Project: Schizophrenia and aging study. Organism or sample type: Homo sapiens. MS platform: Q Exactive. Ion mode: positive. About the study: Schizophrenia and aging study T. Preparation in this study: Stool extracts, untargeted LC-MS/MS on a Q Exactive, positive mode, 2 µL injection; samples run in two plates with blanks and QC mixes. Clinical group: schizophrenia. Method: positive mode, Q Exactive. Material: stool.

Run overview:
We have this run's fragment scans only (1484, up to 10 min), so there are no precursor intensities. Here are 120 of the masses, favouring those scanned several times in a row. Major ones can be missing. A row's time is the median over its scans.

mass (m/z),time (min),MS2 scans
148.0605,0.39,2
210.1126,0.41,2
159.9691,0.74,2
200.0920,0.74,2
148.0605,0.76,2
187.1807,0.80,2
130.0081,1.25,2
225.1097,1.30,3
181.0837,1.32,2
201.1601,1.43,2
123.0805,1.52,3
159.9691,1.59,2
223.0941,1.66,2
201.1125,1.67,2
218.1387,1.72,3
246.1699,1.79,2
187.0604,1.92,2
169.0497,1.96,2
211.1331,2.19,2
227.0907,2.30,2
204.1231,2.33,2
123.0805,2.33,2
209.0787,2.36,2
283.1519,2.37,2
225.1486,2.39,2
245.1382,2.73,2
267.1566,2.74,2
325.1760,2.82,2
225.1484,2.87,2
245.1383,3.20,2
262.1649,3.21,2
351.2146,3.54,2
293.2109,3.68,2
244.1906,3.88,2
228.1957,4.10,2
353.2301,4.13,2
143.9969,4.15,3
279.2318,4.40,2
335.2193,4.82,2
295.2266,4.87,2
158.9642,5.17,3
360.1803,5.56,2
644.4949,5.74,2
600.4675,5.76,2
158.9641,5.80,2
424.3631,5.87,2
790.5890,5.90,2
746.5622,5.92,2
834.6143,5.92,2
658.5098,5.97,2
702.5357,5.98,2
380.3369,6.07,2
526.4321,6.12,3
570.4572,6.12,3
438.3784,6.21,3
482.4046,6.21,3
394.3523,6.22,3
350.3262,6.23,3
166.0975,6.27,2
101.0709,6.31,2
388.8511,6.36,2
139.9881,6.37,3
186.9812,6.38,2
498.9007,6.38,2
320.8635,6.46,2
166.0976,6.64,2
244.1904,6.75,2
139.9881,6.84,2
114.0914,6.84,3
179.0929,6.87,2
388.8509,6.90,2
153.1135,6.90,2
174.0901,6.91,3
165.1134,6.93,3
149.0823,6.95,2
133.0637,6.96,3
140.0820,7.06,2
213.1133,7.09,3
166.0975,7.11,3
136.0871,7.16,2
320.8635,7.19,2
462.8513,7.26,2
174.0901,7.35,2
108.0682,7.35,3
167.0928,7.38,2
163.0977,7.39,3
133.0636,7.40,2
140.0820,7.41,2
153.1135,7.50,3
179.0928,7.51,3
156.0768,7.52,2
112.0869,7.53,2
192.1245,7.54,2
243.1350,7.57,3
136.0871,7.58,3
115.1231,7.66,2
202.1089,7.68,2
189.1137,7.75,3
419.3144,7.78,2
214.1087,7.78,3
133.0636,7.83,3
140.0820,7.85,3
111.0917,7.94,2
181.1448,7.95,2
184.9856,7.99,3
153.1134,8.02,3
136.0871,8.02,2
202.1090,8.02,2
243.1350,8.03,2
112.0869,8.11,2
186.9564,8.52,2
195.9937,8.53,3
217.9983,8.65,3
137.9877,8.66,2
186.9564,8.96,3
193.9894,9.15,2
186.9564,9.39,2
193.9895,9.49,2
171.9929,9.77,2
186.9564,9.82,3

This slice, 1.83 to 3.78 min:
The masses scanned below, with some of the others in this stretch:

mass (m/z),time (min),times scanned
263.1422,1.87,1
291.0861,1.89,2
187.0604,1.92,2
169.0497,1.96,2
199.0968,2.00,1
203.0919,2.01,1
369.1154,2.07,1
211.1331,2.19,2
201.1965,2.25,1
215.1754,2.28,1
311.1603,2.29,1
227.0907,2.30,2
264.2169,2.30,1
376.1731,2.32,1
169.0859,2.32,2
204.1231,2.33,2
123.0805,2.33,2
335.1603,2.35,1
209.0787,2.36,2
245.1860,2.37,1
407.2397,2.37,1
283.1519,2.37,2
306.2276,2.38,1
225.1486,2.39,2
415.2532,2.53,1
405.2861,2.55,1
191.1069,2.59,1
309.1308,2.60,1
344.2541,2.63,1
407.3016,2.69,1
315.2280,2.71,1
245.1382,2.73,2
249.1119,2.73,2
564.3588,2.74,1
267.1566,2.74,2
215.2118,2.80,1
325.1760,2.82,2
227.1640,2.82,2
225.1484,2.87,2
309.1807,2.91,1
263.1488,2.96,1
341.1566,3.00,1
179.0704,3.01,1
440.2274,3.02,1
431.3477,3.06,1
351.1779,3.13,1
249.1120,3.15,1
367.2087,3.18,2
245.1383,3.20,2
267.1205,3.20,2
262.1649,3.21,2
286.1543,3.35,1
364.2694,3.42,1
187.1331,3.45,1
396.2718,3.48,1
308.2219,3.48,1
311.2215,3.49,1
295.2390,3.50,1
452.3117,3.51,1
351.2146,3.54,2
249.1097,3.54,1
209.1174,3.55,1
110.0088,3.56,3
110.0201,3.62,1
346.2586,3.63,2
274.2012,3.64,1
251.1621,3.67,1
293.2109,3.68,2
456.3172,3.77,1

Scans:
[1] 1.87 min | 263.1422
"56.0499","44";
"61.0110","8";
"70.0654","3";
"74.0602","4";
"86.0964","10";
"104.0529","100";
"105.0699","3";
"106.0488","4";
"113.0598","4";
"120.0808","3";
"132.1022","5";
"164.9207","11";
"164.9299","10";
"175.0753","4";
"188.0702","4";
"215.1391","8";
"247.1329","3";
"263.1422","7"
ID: C11H23N2O3S+; most likely C11H22N2O3S as [M+H]+. No structure assigned. Class: Carboxylic acids and derivatives.
Fragment ions:
- 263.1422 C11H23N2O3S+ precursor
- 215.1391 C10H19N2O3+ (CH4S lost)
- 132.1022 C6H14NO2+
- 113.0598 C6H9O2+
- 104.0529 C4H10NS+
- 86.0964 C5H12N+
- 74.0602 C3H8NO+
- 61.0110 C2H5S+
- 56.0499 C3H6N+

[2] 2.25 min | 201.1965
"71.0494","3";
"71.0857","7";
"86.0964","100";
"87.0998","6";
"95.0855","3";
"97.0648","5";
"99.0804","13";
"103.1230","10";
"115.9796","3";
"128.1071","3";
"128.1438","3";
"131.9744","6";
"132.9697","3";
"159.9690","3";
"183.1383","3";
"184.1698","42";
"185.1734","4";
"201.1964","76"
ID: C11H24N2O, [M+H]+, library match (level 2). SMILES CCCCCC(=O)NCCCCCN.
Fragment ions:
- 201.1964 C11H25N2O+ precursor
- 184.1698 C11H22NO+ (NH3 lost)
- 128.1071 C7H14NO+ (C4H11N lost)
- 103.1230 C5H15N2+ (C6H10O lost)
- 99.0804 C6H11O+
- 86.0964 C5H12N+
- 71.0857 C5H11+

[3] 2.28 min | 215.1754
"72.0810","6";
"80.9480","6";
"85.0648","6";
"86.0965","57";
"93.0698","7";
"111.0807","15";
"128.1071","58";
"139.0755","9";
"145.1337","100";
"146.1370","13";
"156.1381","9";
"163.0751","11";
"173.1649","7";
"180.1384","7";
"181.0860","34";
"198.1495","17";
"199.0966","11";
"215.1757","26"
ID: Ion formula C11H23N2O2+; adduct and structure open.
Fragment ions:
- 215.1757 C11H23N2O2+ precursor
- 198.1495 C11H20NO2+ (NH3 lost)
- 180.1384 C11H18NO+ (H2O + NH3 lost)
- 173.1649 C9H21N2O+ (C2H2O lost)
- 156.1381 C9H18NO+ (C2H5NO lost)
- 145.1337 C7H17N2O+ (C4H6O lost)
- 128.1071 C7H14NO+ (C4H9NO lost)
- 111.0807 C7H11O+
- 93.0698 C7H9+
- 86.0965 C5H12N+
- 85.0648 C5H9O+
- 72.0810 C4H10N+

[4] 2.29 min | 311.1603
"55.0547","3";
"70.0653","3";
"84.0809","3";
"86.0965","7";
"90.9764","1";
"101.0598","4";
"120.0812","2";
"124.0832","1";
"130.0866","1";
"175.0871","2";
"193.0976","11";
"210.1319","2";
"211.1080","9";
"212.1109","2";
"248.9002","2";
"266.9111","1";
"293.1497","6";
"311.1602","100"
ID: Best ion formula, uncertain: C15H23N2O5+.
Fragment ions:
- 311.1602 C15H23N2O5+ precursor
- 293.1497 C15H21N2O4+ (H2O lost)
- 211.1080 C10H15N2O3+
- 193.0976 C10H13N2O2+
- 175.0871 C10H11N2O+
- 130.0866 C6H12NO2+
- 120.0812 C8H10N+
- 101.0598 C5H9O2+
- 86.0965 C5H12N+
- 84.0809 C5H10N+
- 70.0653 C4H8N+
- 55.0547 C4H7+
Possible structures for C15H22N2O5 [M+H]+ (probability):
- 0.30 5-[[3-(4-carboxybutoxy)-2-pyridinyl]amino]pentanoic acid, O=C(O)CCCCNc1ncccc1OCCCCC(=O)O
- 0.03 O=C(O)CCCCN(CCCCC(=O)O)c1ncccc1O (in silico)
- 0.67 something else

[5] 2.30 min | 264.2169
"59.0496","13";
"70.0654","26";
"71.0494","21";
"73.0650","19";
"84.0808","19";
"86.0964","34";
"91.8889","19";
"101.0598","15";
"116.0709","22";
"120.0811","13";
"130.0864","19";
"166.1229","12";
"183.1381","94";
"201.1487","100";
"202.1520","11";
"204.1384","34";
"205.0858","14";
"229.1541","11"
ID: Best ion formula, uncertain: C13H30NO4+.
Fragment ions:
- 201.1487 C11H21O3+
- 183.1381 C11H19O2+
- 166.1229 C10H16NO+
- 130.0864 C6H12NO2+
- 120.0811 C8H10N+
- 116.0709 C5H10NO2+
- 101.0598 C5H9O2+
- 86.0964 C5H12N+
- 84.0808 C5H10N+
- 73.0650 C4H9O+
- 71.0494 C4H7O+
- 70.0654 C4H8N+
- 59.0496 C3H7O+
Possible structures for C13H29NO4 [M+H]+ (probability):
- 0.10 N-(2,2-diethoxyethyl)-2,2-diethoxy-N-methylethanamine, CCOC(CN(C)CC(OCC)OCC)OCC
- 0.90 something else

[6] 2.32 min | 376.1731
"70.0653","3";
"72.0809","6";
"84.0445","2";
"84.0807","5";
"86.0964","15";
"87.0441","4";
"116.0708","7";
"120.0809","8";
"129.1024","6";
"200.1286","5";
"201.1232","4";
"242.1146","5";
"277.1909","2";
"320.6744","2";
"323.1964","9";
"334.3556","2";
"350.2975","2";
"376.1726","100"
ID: C18H27NNaO6+; most likely C18H27NO6 as [M+Na]+. No structure assigned. Class: Phenols. Another ion of the same compound would help confirm this.
Fragment ions:
- 376.1726 C18H27NNaO6+ precursor
- 242.1146 C13H17NNaO2+
- 200.1286 C10H18NO3+
- 120.0809 C8H10N+
- 116.0708 C5H10NO2+
- 87.0441 C4H7O2+
- 86.0964 C5H12N+
- 84.0807 C5H10N+
- 84.0445 C4H6NO+
- 72.0809 C4H10N+
- 70.0653 C4H8N+

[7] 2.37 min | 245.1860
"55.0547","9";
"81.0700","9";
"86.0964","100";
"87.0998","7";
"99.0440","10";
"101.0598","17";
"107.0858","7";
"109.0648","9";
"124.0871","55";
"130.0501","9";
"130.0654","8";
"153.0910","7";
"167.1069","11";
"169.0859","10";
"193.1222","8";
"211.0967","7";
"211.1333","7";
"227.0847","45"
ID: C12H25N2O3+; most likely C12H24N2O3 as [M+H]+. No structure assigned. Class: Carboxylic acids and derivatives.
Fragment ions:
- 167.1069 C10H15O2+
- 153.0910 C9H13O2+
- 130.0654 C9H8N+
- 130.0501 C5H8NO3+
- 109.0648 C7H9O+
- 107.0858 C8H11+
- 101.0598 C5H9O2+
- 99.0440 C5H7O2+
- 86.0964 C5H12N+
- 81.0700 C6H9+
- 55.0547 C4H7+

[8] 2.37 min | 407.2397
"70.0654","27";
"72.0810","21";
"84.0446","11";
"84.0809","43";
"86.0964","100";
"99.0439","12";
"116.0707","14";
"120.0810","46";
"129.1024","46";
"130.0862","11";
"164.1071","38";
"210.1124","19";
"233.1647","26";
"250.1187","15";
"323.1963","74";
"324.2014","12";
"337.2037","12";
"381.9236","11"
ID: Small ions: 164.1071 C10H14NO+, 130.0862 C6H12NO2+, 129.1024 C6H13N2O+, 120.0810 C8H10N+, 116.0707 C5H10NO2+, 99.0439 C5H7O2+, 86.0964 C5H12N+, 84.0809 C5H10N+, 84.0446 C4H6NO+, 72.0810 C4H10N+, 70.0654 C4H8N+. Possible markers: 120.0810 (phenylalanine immonium), 86.0964 (leucine or isoleucine immonium), 84.0809 (lysine or pipecolate immonium). Candidate ion formulas, none certain: C19H31N6O4+ 0.31. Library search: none.

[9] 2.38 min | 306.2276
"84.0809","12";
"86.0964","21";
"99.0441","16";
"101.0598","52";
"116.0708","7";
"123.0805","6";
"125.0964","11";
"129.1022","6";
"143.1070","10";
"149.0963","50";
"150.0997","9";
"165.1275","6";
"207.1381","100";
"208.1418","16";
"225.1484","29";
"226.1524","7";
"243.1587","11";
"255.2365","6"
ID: Ion formula C15H32NO5+; adduct and structure open.
Fragment ions:
- 243.1587 C13H23O4+
- 225.1484 C13H21O3+
- 207.1381 C13H19O2+
- 165.1275 C11H17O+
- 149.0963 C10H13O+
- 143.1070 C8H15O2+
- 125.0964 C8H13O+
- 123.0805 C8H11O+
- 101.0598 C5H9O2+
- 99.0441 C5H7O2+

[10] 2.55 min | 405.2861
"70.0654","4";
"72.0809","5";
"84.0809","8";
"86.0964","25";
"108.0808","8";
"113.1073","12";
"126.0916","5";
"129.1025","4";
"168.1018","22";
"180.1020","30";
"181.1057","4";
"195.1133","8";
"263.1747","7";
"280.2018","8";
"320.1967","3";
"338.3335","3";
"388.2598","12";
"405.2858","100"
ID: Best ion formula, uncertain: C22H37N4O3+.
Fragment ions:
- 405.2858 C22H37N4O3+ precursor
- 388.2598 C22H34N3O3+ (NH3 lost)
- 320.1967 C17H26N3O3+ (C5H11N lost)
- 280.2018 C15H26N3O2+
- 263.1747 C15H23N2O2+
- 195.1133 C10H15N2O2+
- 180.1020 C10H14NO2+
- 168.1018 C9H14NO2+
- 129.1025 C6H13N2O+
- 126.0916 C7H12NO+
- 113.1073 C6H13N2+
- 108.0808 C7H10N+
- 86.0964 C5H12N+
- 84.0809 C5H10N+
- 72.0809 C4H10N+
- 70.0654 C4H8N+

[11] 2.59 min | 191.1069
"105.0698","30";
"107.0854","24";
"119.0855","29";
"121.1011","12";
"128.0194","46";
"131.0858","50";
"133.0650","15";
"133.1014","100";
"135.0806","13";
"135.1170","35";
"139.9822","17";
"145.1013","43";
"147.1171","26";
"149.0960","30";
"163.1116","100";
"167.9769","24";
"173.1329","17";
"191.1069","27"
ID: Ion formula C12H15O2+; adduct and structure open.
Fragment ions:
- 191.1069 C12H15O2+ precursor
- 163.1116 C11H15O+ (CO lost)
- 149.0960 C10H13O+ (C2H2O lost)
- 147.1171 C11H15+ (CO2 lost)
- 145.1013 C11H13+ (CH2O2 lost)
- 135.1170 C10H15+ (C2O2 lost)
- 135.0806 C9H11O+ (C3H4O lost)
- 133.1014 C10H13+ (C2H2O2 lost)
- 133.0650 C9H9O+ (C3H6O lost)
- 131.0858 C10H11+ (C2H4O2 lost)
- 121.1011 C9H13+ (C3H2O2 lost)
- 119.0855 C9H11+ (C3H4O2 lost)
- 107.0854 C8H11+ (C4H4O2 lost)
- 105.0698 C8H9+ (C4H6O2 lost)

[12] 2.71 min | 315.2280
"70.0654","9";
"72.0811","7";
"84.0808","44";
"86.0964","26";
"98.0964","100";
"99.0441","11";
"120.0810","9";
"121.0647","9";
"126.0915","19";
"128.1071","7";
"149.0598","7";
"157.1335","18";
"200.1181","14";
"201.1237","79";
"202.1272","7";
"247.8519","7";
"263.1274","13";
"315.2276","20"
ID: Ion formula C16H31N2O4+; adduct and structure open. Class: Carboxylic acids and derivatives.
Fragment ions:
- 315.2276 C16H31N2O4+ precursor
- 201.1237 C9H17N2O3+
- 157.1335 C8H17N2O+
- 149.0598 C9H9O2+
- 128.1071 C7H14NO+
- 126.0915 C7H12NO+
- 121.0647 C8H9O+
- 120.0810 C8H10N+
- 99.0441 C5H7O2+
- 98.0964 C6H12N+
- 86.0964 C5H12N+
- 84.0808 C5H10N+
- 72.0811 C4H10N+
- 70.0654 C4H8N+

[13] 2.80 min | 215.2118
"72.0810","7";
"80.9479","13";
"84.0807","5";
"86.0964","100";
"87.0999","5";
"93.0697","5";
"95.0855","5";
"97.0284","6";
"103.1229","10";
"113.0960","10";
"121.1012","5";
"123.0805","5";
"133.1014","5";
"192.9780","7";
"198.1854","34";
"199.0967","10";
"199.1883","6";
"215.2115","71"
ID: C12H27N2O+; most likely C12H26N2O as [M+H]+. No structure assigned. Class: Carboximidic acids and derivatives.
Fragment ions:
- 215.2115 C12H27N2O+ precursor
- 198.1854 C12H24NO+ (NH3 lost)
- 113.0960 C7H13O+
- 103.1229 C5H15N2+
- 95.0855 C7H11+
- 93.0697 C7H9+
- 86.0964 C5H12N+
- 84.0807 C5H10N+
- 72.0810 C4H10N+

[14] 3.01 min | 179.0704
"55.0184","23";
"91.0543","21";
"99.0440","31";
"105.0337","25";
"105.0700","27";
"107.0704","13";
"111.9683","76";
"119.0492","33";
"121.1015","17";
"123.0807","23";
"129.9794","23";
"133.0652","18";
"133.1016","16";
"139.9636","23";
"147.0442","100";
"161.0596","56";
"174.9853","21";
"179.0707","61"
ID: Tentatively Coniferyl aldehyde, COc1cc(C=CC=O)ccc1O or a related isomer (C10H10O3, [M+H]+).
Fragment ions:
- 179.0707 C10H11O3+ precursor
- 161.0596 C10H9O2+ (H2O lost)
- 147.0442 C9H7O2+ (CH4O lost)
- 133.0652 C9H9O+ (CH2O2 lost)
- 123.0807 C8H11O+ (C2O2 lost)
- 119.0492 C8H7O+ (C2H4O2 lost)
- 105.0700 C8H9+ (C2H2O3 lost)
- 105.0337 C7H5O+ (C3H6O2 lost)
- 99.0440 C5H7O2+ (C5H4O lost)
- 91.0543 C7H7+ (C3H4O3 lost)
- 55.0184 C3H3O+
Possible structures for C10H10O3 [M+H]+ (probability):
- 0.26 Coniferyl aldehyde, COc1cc(C=CC=O)ccc1O
- 0.21 3-(3-hydroxy-4-methoxyphenyl)prop-2-enal, COc1ccc(C=CC=O)cc1O
- 0.13 Methyl 4-hydroxycinnamate, COC(=O)C=Cc1ccc(O)cc1
- 0.40 something else

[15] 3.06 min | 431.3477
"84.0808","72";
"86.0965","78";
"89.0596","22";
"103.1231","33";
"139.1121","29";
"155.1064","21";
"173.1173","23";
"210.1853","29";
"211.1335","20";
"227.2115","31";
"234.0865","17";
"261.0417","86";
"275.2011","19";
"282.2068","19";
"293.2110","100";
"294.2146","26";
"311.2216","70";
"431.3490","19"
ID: Small ions: 173.1173 C9H17O3+, 155.1064 C9H15O2+, 139.1121 C9H15O+, 103.1231 C5H15N2+, 89.0596 C4H9O2+, 86.0965 C5H12N+, 84.0808 C5H10N+. Possible markers: 89.0596 (polyethylene glycol unit), 86.0965 (leucine or isoleucine immonium), 84.0808 (lysine or pipecolate immonium). Formula: undetermined. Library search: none.

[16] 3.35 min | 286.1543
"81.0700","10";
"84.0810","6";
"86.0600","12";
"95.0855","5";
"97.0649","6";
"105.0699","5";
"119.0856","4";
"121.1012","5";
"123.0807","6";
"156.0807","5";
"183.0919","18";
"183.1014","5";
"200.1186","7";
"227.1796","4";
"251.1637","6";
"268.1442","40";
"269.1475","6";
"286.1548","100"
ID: Mass differences fit H2O to 268.1442. Candidate ion formulas, none certain: C16H20N3O2+ 0.83. The first would be C16H19N3O2 as [M+H]+. Under C16H20N3O2+: fragment formulas: 268.1442 C16H18N3O+, 200.1186 C12H14N3+, 183.0919 C12H11N2+, 156.0807 C11H10N+, 123.0807 C8H11O+, 121.1012 C9H13+, 119.0856 C9H11+, 105.0699 C8H9+, 97.0649 C6H9O+, 95.0855 C7H11+, 86.0600 C4H8NO+, 84.0810 C5H10N+, 81.0700 C6H9+. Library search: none.

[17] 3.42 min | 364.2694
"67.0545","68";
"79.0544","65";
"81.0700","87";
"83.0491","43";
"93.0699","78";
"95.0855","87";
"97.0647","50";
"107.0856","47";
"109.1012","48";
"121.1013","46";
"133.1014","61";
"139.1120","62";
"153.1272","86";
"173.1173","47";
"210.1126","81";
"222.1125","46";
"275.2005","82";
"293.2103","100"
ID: Best ion formula, uncertain: C18H38NO6+.
Fragment ions:
- 293.2103 C18H29O3+
- 275.2005 C18H27O2+
- 173.1173 C9H17O3+
- 153.1272 C10H17O+
- 139.1120 C9H15O+
- 133.1014 C10H13+
- 121.1013 C9H13+
- 109.1012 C8H13+
- 107.0856 C8H11+
- 97.0647 C6H9O+
- 95.0855 C7H11+
- 93.0699 C7H9+
- 83.0491 C5H7O+
- 81.0700 C6H9+
- 79.0544 C6H7+
- 67.0545 C5H7+

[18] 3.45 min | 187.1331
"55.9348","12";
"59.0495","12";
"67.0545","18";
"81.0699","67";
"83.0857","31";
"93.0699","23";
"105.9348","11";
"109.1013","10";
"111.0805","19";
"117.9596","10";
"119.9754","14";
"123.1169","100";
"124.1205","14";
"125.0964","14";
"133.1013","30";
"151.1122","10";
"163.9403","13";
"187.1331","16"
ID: C10H19O3+; most likely C10H18O3 as [M+H]+. No structure assigned.
Fragment ions:
- 187.1331 C10H19O3+ precursor
- 151.1122 C10H15O+ (2 H2O lost)
- 133.1013 C10H13+ (3 H2O lost)
- 125.0964 C8H13O+ (C2H6O2 lost)
- 123.1169 C9H15+ (CH2O2 + H2O lost)
- 111.0805 C7H11O+ (C3H8O2 lost)
- 109.1013 C8H13+ (C2H6O3 lost)
- 93.0699 C7H9+
- 83.0857 C6H11+
- 81.0699 C6H9+
- 67.0545 C5H7+
- 59.0495 C3H7O+

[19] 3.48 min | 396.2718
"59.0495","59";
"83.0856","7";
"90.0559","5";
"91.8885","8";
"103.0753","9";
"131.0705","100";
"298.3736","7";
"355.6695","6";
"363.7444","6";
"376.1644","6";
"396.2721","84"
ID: Ion formula C20H39NNaO5+; adduct and structure open. Another ion of the same compound would help confirm this.
Fragment ions:
- 396.2721 C20H39NNaO5+ precursor
- 131.0705 C6H11O3+
- 103.0753 C5H11O2+
- 90.0559 C3H8NO2+
- 83.0856 C6H11+
- 59.0495 C3H7O+

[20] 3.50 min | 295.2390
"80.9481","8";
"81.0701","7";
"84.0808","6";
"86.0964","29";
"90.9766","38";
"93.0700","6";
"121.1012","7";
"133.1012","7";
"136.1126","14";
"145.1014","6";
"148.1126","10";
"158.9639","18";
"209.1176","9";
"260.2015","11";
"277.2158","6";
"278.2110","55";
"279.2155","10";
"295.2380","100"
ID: Mass differences fit H2O + NH3 to 260.2015. Small ions: 148.1126 C10H14N+, 145.1014 C11H13+, 136.1126 C9H14N+, 133.1012 C10H13+, 121.1012 C9H13+, 93.0700 C7H9+, 86.0964 C5H12N+, 84.0808 C5H10N+, 81.0701 C6H9+. Possible markers: 86.0964 (leucine or isoleucine immonium). Formula: undetermined. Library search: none.

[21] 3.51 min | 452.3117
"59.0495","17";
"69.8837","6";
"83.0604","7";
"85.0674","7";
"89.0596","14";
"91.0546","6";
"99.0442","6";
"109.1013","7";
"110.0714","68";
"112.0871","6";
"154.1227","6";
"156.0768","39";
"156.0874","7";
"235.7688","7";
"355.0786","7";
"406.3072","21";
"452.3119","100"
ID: C24H42N3O5+; most likely C24H41N3O5 as [M+H]+. No structure assigned.
Fragment ions:
- 452.3119 C24H42N3O5+ precursor
- 406.3072 C23H40N3O3+ (CH2O2 lost)
- 156.0768 C6H10N3O2+
- 154.1227 C9H16NO+
- 112.0871 C5H10N3+
- 110.0714 C5H8N3+
- 109.1013 C8H13+
- 99.0442 C5H7O2+
- 91.0546 C7H7+
- 83.0604 C4H7N2+
- 59.0495 C3H7O+
Possible structures for C24H41N3O5 [M+H]+ (probability):
- 0.12 O=C(O)CCCCCCCCCCCCCCCCC(=O)NC(Cc1cnc[nH]1)C(=O)O (in silico)
- 0.06 O=C(CCCCCCCC1OC1CCCCCCCCO)NC(Cc1cnc[nH]1)C(=O)O (in silico)
- 0.82 something else

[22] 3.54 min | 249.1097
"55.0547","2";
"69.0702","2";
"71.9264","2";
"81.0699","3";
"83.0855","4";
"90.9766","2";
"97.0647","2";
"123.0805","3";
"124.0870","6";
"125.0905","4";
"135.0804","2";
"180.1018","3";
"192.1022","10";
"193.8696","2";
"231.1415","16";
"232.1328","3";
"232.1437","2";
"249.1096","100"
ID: Ion formula C12H18NaO4+; adduct and structure open. Another ion of the same compound would help confirm this.

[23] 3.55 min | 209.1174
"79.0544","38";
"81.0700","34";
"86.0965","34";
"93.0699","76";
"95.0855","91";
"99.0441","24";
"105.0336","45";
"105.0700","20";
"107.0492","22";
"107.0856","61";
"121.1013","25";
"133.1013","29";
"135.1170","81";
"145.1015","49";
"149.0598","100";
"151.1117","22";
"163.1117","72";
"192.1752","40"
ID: Mass differences fit CH2O2 to 163.1117, CH2O2 + H2O to 145.1015, C2H2O3 to 135.1170. Small ions: 163.1117 C11H15O+, 151.1117 C10H15O+, 145.1015 C11H13+, 135.1170 C10H15+, 133.1013 C10H13+, 121.1013 C9H13+, 107.0856 C8H11+, 107.0492 C7H7O+, 105.0700 C8H9+, 99.0441 C5H7O2+, 95.0855 C7H11+, 93.0699 C7H9+, 86.0965 C5H12N+, 81.0700 C6H9+, 79.0544 C6H7+. Possible markers: 86.0965 (leucine or isoleucine immonium). Formula: undetermined. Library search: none.

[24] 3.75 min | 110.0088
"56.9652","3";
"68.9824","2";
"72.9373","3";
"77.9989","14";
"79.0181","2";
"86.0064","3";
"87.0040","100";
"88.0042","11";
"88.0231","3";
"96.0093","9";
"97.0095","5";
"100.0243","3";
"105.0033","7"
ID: Probably not a sample metabolite as such: magnesium adduct ion, MgC3H4NO2+.

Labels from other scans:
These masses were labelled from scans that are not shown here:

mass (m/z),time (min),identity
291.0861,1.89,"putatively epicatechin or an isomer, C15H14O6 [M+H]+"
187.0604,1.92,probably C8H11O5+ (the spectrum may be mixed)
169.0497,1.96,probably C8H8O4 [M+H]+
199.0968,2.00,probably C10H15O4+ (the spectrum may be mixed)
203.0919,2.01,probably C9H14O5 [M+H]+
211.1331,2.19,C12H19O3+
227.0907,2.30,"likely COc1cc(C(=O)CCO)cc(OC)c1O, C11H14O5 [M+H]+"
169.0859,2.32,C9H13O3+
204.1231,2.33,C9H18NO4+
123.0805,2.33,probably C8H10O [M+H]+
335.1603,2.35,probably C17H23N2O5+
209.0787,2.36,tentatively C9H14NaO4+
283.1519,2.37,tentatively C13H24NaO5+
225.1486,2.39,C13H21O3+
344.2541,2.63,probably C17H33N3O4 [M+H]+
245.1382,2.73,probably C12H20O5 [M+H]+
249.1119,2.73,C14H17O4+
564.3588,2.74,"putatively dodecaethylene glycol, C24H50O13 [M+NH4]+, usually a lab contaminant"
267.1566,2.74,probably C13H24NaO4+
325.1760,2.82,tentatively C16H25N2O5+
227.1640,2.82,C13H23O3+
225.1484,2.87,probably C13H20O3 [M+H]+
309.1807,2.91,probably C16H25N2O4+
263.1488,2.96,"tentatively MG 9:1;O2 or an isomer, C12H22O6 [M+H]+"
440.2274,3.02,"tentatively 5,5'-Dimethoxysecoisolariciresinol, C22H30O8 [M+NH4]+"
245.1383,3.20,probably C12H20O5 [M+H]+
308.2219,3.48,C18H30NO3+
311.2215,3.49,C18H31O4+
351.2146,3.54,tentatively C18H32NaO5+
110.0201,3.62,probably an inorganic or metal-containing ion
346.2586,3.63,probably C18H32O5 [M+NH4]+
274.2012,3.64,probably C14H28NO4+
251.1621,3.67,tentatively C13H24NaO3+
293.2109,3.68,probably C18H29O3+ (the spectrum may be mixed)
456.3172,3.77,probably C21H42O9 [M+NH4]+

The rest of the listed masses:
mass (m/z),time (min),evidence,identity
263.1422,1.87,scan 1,probably C11H22N2O3S [M+H]+
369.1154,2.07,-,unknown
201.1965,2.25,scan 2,"putatively CCCCCC(=O)NCCCCCN, C11H24N2O [M+H]+"
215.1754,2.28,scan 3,C11H23N2O2+
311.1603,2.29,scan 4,tentatively C15H23N2O5+
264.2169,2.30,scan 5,tentatively C13H30NO4+
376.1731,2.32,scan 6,probably C18H27NO6 [M+Na]+
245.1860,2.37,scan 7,probably C12H24N2O3 [M+H]+
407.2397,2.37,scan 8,unknown
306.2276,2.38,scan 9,C15H32NO5+
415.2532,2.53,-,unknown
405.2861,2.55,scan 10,tentatively C22H37N4O3+
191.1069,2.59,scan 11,C12H15O2+
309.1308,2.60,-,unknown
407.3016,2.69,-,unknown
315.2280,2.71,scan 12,C16H31N2O4+
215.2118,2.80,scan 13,probably C12H26N2O [M+H]+
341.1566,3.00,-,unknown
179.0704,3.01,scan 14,"tentatively Coniferyl aldehyde or an isomer, C10H10O3 [M+H]+"
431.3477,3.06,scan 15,unknown
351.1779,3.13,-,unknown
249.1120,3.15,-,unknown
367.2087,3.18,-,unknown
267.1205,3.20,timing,probably [M+Na]+ of the molecule that gives 245.1383 (C12H20O5)
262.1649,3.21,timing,probably [M+NH4]+ of the molecule that gives 245.1383 (C12H20O5)
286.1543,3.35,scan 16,unknown
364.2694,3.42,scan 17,tentatively C18H38NO6+
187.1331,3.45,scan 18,probably C10H18O3 [M+H]+
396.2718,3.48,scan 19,probably C20H39NNaO5+
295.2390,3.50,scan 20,unknown
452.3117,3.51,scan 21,probably C24H41N3O5 [M+H]+
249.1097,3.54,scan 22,probably C12H18NaO4+
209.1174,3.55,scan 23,unknown
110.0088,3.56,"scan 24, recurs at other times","probably a magnesium adduct ion (perhaps background, or a peak's tail)"

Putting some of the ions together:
- At 3.20 min, 3 masses probably come from one molecule, C12H20O5: 245.1383 [M+H]+, 267.1205 [M+Na]+ and 262.1649 [M+NH4]+.